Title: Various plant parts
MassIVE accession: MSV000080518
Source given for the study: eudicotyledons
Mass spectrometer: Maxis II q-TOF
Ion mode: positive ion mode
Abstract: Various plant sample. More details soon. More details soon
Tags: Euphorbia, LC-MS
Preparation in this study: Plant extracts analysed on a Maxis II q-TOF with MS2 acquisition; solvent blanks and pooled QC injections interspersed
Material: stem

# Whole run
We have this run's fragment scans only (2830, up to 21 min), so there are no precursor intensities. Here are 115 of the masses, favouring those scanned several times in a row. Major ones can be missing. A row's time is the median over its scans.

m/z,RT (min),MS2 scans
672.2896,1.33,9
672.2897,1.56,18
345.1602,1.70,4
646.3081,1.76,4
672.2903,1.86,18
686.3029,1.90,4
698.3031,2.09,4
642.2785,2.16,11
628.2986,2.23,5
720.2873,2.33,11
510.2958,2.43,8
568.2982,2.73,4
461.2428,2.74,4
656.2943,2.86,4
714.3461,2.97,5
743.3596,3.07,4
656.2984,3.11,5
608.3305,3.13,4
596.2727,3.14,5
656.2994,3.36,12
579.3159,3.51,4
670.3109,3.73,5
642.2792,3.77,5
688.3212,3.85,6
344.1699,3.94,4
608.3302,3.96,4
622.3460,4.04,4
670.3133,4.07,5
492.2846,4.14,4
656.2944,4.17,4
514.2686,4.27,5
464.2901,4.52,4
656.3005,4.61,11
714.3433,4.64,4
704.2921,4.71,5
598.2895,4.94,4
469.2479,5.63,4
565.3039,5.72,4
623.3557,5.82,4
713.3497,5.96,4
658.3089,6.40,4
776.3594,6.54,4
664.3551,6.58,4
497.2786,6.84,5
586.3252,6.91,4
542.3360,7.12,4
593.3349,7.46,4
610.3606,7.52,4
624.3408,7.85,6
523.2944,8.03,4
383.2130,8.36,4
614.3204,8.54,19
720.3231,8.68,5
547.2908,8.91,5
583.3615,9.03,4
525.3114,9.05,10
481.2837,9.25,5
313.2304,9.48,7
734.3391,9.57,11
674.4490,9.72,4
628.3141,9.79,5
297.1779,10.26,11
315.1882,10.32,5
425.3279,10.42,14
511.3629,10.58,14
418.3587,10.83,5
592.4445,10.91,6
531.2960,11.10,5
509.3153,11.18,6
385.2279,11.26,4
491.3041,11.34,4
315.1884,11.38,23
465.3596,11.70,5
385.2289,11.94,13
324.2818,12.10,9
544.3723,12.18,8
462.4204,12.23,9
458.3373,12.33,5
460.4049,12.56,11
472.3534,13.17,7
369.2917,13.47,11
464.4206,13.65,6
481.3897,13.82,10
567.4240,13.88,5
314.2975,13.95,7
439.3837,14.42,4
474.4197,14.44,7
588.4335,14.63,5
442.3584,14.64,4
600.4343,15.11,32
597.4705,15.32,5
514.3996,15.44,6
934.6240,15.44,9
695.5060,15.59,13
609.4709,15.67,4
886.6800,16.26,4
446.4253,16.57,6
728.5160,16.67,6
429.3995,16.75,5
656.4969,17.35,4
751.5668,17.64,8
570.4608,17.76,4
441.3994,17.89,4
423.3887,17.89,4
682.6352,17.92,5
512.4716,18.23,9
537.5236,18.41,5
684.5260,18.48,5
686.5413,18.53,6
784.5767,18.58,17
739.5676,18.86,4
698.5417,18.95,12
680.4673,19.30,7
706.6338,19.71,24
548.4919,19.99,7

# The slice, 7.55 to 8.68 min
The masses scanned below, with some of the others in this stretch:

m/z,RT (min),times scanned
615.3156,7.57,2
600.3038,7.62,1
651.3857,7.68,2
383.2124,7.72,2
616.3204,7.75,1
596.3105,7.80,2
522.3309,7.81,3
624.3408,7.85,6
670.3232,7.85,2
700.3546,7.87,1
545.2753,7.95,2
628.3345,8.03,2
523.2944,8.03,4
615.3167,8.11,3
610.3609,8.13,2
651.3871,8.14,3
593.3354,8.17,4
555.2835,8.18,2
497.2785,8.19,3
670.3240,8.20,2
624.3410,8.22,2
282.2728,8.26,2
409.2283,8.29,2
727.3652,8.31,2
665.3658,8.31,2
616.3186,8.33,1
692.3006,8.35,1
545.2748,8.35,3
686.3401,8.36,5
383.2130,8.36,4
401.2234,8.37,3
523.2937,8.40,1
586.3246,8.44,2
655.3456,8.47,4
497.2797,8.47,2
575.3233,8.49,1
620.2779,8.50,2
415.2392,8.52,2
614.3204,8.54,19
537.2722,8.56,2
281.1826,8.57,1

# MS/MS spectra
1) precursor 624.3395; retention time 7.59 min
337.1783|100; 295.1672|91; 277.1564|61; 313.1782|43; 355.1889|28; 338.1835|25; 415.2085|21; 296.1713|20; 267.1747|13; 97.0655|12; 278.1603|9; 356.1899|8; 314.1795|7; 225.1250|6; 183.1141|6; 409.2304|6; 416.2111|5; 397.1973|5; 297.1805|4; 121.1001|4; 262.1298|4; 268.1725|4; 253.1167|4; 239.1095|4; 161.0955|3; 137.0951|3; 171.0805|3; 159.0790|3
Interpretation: Tentative formulas, best first: C32H50NO11+ 0.18.

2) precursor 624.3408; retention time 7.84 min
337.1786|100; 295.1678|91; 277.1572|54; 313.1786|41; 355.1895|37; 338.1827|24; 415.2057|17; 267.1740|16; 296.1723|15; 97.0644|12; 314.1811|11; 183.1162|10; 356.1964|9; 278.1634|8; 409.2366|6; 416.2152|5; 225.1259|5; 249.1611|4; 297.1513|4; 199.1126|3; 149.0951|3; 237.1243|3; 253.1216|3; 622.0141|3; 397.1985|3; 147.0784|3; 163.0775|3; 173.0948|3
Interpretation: Tentative formulas, best first: C32H50NO11+ 0.15.

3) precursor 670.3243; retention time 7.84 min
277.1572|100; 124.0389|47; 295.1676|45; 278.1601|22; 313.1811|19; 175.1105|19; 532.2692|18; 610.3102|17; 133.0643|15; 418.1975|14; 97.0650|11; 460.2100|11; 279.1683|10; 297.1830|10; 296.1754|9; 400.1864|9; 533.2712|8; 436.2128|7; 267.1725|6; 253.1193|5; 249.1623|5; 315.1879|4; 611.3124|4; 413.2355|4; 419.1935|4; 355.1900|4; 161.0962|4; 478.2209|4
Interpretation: C36H48NO11+; most likely C36H47NO11 as [M+H]+. No structure assigned. A better scan would help confirm this. Confidence 0.84.
Assigned peaks:
  97.0650 C6H9O+
  124.0389 C6H6NO2+
  133.0643 C9H9O+
  175.1105 C12H15O+
  249.1623 C19H21+
  253.1193 C17H17O2+
  267.1725 C19H23O+
  277.1572 C20H21O+
  295.1676 C20H23O2+
  297.1830 C20H25O2+
  313.1811 C20H25O3+
  460.2100 C28H30NO5+

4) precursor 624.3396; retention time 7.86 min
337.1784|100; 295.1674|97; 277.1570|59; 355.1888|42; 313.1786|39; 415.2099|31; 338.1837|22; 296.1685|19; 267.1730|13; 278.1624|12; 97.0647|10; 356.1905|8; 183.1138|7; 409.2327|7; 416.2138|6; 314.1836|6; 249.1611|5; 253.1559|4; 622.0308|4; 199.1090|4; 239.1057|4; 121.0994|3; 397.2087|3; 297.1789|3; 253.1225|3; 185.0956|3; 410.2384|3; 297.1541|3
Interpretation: Tentative formulas, best first: C32H50NO11+ 0.17.

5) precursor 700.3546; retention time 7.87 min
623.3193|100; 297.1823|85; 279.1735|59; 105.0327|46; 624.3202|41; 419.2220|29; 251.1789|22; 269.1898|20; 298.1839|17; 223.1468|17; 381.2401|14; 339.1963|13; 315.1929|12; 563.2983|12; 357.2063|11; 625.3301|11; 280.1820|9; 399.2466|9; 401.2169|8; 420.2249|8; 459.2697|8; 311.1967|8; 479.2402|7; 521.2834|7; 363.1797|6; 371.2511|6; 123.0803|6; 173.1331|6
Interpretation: Tentative formulas, best first: C34H54NO14+ 0.15.

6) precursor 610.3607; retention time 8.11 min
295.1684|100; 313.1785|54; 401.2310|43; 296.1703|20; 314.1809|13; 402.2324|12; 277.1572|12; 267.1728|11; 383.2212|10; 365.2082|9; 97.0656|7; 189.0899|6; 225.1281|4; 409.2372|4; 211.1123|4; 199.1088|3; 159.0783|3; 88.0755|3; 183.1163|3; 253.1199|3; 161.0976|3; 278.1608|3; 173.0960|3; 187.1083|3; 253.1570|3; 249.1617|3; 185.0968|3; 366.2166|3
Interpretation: Tentative composition C32H52NO10+. Confidence 0.76.
Assigned peaks:
  97.0656 C6H9O+
  189.0899 C12H13O2+
  267.1728 C19H23O+
  277.1572 C20H21O+
  295.1684 C20H23O2+
  313.1785 C20H25O3+
  401.2310 C24H33O5+

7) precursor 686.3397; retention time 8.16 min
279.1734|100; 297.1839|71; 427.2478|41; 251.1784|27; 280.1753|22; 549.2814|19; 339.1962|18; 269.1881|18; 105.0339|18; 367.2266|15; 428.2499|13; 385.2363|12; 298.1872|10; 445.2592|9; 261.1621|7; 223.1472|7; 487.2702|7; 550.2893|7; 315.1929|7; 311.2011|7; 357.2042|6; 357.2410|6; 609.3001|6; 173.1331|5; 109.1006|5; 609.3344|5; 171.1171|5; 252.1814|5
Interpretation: Tentative formulas, best first: C33H52NO14+ 0.14.

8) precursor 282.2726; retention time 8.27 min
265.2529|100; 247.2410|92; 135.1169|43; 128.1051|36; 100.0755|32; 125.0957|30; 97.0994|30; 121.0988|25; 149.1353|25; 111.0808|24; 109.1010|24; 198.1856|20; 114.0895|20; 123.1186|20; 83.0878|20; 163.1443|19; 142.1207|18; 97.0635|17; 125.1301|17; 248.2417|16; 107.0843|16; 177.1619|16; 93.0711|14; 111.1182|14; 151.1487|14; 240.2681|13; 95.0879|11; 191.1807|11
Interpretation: Unknown.

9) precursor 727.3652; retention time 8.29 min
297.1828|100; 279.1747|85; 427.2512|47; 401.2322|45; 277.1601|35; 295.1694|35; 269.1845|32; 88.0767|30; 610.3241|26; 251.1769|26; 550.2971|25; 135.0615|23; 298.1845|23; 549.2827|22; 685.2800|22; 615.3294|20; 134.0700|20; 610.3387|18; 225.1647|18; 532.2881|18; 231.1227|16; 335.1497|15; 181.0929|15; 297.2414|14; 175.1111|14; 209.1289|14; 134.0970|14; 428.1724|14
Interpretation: By mass alone: 88.0767 C4H10NO+.

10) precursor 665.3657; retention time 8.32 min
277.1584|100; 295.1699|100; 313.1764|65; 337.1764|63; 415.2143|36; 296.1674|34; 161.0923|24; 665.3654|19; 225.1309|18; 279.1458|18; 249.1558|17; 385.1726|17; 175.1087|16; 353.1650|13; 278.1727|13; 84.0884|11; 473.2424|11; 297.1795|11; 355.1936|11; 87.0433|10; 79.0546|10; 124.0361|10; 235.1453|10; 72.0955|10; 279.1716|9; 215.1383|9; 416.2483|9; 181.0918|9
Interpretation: By mass alone: 87.0433 C4H7O2+, 79.0546 C6H7+.

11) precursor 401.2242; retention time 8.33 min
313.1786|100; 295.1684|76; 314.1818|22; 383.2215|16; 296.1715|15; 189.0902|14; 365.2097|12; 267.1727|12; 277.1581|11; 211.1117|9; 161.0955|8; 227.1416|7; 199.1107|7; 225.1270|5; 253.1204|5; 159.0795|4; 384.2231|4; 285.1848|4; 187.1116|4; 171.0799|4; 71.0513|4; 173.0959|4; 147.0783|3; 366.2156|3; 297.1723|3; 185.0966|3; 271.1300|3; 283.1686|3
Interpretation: Tentative formulas, best first: C24H34O3P+ 0.13.

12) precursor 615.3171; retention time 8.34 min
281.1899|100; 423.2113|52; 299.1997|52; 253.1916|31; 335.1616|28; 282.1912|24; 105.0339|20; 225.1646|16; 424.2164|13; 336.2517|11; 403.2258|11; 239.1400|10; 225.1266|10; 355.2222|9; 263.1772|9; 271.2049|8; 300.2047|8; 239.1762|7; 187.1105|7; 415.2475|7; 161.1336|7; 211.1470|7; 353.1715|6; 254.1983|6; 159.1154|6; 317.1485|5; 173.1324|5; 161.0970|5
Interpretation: Tentative composition C34H47O10+. Confidence 0.77.
Assigned peaks:
  105.0339 C7H5O+
  159.1154 C12H15+
  161.0970 C11H13O+
  161.1336 C12H17+
  173.1324 C13H17+
  187.1105 C13H15O+
  211.1470 C16H19+
  225.1266 C16H17O+
  225.1646 C17H21+
  239.1400 C17H19O+
  239.1762 C18H23+
  253.1916 C19H25+
  263.1772 C20H23+
  271.2049 C19H27O+
  281.1899 C20H25O+
  299.1997 C20H27O2+
  335.1616 C22H23O3+
  353.1715 C22H25O4+
  355.2222 C23H31O3+
  403.2258 C27H31O3+
  415.2475 C25H35O5+
  423.2113 C26H31O5+

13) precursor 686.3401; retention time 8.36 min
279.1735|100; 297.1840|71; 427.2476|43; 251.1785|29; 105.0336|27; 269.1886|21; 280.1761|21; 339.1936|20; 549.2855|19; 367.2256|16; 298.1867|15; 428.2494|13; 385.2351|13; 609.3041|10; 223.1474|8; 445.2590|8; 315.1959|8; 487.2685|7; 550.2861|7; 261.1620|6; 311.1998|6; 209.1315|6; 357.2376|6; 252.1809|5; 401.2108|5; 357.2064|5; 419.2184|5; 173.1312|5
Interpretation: Tentative formulas, best first: C33H52NO14+ 0.12.

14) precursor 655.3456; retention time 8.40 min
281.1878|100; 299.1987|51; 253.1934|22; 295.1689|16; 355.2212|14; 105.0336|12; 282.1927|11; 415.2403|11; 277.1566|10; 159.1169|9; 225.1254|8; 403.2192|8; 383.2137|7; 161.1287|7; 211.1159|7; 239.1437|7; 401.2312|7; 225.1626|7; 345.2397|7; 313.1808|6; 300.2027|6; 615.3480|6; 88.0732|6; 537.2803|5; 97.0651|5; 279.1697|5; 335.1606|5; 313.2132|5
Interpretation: Tentative composition C37H51O10+. Confidence 0.63.
Assigned peaks:
  97.0651 C6H9O+
  105.0336 C7H5O+
  159.1169 C12H15+
  211.1159 C8H19O6+
  225.1254 C16H17O+
  225.1626 C17H21+
  239.1437 C17H19O+
  253.1934 C19H25+
  277.1566 C20H21O+
  281.1878 C20H25O+
  295.1689 C20H23O2+
  299.1987 C20H27O2+
  313.1808 C20H25O3+
  313.2132 C21H29O2+
  335.1606 C22H23O3+
  345.2397 C22H33O3+
  401.2312 C24H33O5+
  537.2803 C32H41O7+

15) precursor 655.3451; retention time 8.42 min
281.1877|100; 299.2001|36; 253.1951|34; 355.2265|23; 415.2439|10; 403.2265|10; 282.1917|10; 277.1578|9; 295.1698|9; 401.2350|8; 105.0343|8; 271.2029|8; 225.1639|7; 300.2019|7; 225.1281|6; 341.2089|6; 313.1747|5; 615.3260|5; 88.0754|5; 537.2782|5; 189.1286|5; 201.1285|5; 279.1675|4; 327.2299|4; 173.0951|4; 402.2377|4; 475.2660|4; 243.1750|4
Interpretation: Tentative composition C37H51O10+. Confidence 0.63.
Assigned peaks:
  105.0343 C7H5O+
  189.1286 C13H17O+
  201.1285 C14H17O+
  225.1281 C16H17O+
  225.1639 C17H21+
  253.1951 C19H25+
  271.2029 C19H27O+
  277.1578 C20H21O+
  281.1877 C20H25O+
  295.1698 C20H23O2+
  299.2001 C20H27O2+
  341.2089 C22H29O3+
  355.2265 C23H31O3+
  403.2265 C27H31O3+
  415.2439 C25H35O5+
  537.2782 C32H41O7+

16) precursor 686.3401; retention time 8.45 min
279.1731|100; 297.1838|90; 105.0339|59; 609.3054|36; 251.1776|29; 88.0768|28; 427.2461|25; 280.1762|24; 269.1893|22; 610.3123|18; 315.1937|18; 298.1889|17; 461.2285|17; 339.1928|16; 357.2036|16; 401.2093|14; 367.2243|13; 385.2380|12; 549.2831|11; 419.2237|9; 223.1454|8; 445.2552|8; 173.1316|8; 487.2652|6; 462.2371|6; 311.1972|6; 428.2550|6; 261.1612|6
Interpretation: By mass alone: 88.0768 C4H10NO+. Tentative formulas, best first: C33H52NO14+ 0.20.

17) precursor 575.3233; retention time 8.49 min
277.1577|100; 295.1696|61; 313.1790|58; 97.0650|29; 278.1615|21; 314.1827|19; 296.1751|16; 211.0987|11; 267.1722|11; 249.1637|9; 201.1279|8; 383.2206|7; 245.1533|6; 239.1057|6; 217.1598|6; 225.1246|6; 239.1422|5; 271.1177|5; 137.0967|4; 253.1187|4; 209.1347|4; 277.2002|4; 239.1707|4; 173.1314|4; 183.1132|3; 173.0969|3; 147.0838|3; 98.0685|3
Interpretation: Tentative composition C32H47O9+. Confidence 0.78.
Assigned peaks:
  97.0650 C6H9O+
  137.0967 C9H13O+
  201.1279 C14H17O+
  217.1598 C15H21O+
  225.1246 C16H17O+
  239.1057 C16H15O2+
  239.1422 C17H19O+
  245.1533 C16H21O2+
  249.1637 C19H21+
  267.1722 C19H23O+
  271.1177 C13H19O6+
  277.1577 C20H21O+
  295.1696 C20H23O2+
  313.1790 C20H25O3+
  383.2206 C24H31O4+

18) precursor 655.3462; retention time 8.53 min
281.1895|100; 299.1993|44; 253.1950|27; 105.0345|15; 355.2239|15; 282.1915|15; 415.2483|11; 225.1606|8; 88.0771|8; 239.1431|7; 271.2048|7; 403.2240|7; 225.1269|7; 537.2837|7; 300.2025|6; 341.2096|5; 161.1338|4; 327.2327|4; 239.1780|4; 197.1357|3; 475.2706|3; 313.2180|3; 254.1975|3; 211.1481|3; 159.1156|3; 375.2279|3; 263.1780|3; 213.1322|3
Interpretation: Tentative composition C37H51O10+. Confidence 0.63.
Assigned peaks:
  105.0345 C7H5O+
  225.1269 C16H17O+
  239.1431 C17H19O+
  253.1950 C19H25+
  271.2048 C19H27O+
  281.1895 C20H25O+
  299.1993 C20H27O2+
  341.2096 C22H29O3+
  355.2239 C23H31O3+
  403.2240 C27H31O3+
  537.2837 C32H41O7+

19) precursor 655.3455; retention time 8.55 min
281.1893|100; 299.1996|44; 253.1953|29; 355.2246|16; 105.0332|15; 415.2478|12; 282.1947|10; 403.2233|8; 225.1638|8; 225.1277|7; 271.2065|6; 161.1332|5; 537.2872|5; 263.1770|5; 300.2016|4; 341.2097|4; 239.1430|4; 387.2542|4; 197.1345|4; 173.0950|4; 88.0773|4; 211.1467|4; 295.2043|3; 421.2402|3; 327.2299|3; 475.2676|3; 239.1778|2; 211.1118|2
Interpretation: Tentative composition C37H51O10+. Confidence 0.63.
Assigned peaks:
  105.0332 C7H5O+
  161.1332 C12H17+
  225.1277 C16H17O+
  225.1638 C17H21+
  239.1430 C17H19O+
  253.1953 C19H25+
  263.1770 C20H23+
  271.2065 C19H27O+
  281.1893 C20H25O+
  299.1996 C20H27O2+
  341.2097 C22H29O3+
  355.2246 C23H31O3+
  403.2233 C27H31O3+
  415.2478 C25H35O5+
  537.2872 C32H41O7+

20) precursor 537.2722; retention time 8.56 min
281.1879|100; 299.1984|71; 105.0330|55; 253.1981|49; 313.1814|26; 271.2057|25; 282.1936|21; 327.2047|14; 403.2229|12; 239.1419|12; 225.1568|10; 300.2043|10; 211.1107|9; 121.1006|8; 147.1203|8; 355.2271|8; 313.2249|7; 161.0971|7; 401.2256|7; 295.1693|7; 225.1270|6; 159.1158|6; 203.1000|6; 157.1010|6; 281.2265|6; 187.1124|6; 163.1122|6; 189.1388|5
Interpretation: Tentative formulas, best first: C32H38N2NaO4+ 0.44.

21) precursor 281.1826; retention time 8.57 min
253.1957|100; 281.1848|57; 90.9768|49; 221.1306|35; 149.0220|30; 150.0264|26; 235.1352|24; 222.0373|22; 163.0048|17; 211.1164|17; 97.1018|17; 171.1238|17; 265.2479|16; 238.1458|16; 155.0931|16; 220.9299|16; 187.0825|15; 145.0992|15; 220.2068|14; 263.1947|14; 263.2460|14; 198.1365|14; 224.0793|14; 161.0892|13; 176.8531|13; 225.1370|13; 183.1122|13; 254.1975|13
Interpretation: By mass alone: 97.1018 C7H13+.

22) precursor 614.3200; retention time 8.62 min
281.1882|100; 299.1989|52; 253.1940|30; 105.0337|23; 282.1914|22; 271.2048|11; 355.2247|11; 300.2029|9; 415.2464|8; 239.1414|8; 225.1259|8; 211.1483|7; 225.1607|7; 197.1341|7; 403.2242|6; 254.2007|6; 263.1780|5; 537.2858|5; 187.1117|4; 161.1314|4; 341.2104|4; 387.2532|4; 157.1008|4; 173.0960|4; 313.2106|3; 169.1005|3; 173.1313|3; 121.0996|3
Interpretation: Tentative formulas, best first: C30H48NO12+ 0.18.

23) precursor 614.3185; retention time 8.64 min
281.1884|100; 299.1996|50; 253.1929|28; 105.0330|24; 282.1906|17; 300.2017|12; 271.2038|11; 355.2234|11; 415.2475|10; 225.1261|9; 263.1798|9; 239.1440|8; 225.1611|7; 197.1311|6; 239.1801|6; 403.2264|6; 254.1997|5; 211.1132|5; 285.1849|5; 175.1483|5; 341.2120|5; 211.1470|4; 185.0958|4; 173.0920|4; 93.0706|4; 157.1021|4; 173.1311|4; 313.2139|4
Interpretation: Tentative formulas, best first: C30H48NO12+ 0.26.

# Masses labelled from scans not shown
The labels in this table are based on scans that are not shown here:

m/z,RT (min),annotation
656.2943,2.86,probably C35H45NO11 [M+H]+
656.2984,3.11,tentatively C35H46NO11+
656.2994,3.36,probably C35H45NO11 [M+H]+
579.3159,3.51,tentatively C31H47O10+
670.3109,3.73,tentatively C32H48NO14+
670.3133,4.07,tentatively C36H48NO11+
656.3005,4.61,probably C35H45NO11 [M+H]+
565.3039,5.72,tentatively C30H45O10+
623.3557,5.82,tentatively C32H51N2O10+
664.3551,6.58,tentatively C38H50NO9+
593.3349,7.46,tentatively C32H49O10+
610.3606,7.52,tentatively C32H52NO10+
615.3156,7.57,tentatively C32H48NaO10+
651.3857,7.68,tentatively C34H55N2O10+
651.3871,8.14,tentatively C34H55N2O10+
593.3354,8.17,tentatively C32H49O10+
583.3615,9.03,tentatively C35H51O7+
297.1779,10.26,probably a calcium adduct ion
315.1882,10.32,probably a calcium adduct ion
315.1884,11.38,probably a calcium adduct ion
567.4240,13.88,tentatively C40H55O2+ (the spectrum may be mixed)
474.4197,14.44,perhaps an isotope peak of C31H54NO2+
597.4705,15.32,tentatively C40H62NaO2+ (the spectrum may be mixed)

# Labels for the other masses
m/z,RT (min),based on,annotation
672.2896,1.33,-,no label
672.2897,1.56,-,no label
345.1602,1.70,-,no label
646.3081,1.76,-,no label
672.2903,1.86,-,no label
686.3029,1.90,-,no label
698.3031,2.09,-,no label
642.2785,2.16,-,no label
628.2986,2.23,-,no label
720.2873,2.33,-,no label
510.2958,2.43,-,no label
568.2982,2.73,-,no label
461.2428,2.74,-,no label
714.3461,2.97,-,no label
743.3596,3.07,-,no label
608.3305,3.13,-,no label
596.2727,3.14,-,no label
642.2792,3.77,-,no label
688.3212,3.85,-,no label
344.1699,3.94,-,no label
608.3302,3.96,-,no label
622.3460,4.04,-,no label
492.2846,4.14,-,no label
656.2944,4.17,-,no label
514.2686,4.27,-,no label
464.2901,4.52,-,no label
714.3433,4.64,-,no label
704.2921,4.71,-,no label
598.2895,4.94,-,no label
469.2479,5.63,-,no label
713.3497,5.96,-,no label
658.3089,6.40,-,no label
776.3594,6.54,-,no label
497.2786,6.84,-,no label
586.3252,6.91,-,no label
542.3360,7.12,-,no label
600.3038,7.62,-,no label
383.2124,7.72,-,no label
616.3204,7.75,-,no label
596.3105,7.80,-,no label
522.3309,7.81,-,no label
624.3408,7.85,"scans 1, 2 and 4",no label
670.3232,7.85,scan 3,probably C36H47NO11 [M+H]+
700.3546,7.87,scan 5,no label
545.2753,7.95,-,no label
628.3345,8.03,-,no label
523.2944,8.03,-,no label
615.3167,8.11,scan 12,tentatively C34H47O10+
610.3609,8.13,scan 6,tentatively C32H52NO10+
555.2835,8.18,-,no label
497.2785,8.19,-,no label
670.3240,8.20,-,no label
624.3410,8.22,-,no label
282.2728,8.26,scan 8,no label
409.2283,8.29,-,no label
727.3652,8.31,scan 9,no label
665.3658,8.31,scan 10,no label
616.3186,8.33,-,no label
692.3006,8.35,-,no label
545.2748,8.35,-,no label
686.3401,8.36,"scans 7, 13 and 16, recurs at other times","no label (perhaps background, or a peak's tail)"
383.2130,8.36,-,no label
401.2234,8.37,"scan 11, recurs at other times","no label (perhaps background, or a peak's tail)"
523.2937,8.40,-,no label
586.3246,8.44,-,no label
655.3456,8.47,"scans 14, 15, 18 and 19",tentatively C37H51O10+
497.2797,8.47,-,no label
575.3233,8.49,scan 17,tentatively C32H47O9+
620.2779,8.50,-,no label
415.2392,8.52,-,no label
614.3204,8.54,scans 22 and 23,no label
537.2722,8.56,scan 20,no label
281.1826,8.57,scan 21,no label
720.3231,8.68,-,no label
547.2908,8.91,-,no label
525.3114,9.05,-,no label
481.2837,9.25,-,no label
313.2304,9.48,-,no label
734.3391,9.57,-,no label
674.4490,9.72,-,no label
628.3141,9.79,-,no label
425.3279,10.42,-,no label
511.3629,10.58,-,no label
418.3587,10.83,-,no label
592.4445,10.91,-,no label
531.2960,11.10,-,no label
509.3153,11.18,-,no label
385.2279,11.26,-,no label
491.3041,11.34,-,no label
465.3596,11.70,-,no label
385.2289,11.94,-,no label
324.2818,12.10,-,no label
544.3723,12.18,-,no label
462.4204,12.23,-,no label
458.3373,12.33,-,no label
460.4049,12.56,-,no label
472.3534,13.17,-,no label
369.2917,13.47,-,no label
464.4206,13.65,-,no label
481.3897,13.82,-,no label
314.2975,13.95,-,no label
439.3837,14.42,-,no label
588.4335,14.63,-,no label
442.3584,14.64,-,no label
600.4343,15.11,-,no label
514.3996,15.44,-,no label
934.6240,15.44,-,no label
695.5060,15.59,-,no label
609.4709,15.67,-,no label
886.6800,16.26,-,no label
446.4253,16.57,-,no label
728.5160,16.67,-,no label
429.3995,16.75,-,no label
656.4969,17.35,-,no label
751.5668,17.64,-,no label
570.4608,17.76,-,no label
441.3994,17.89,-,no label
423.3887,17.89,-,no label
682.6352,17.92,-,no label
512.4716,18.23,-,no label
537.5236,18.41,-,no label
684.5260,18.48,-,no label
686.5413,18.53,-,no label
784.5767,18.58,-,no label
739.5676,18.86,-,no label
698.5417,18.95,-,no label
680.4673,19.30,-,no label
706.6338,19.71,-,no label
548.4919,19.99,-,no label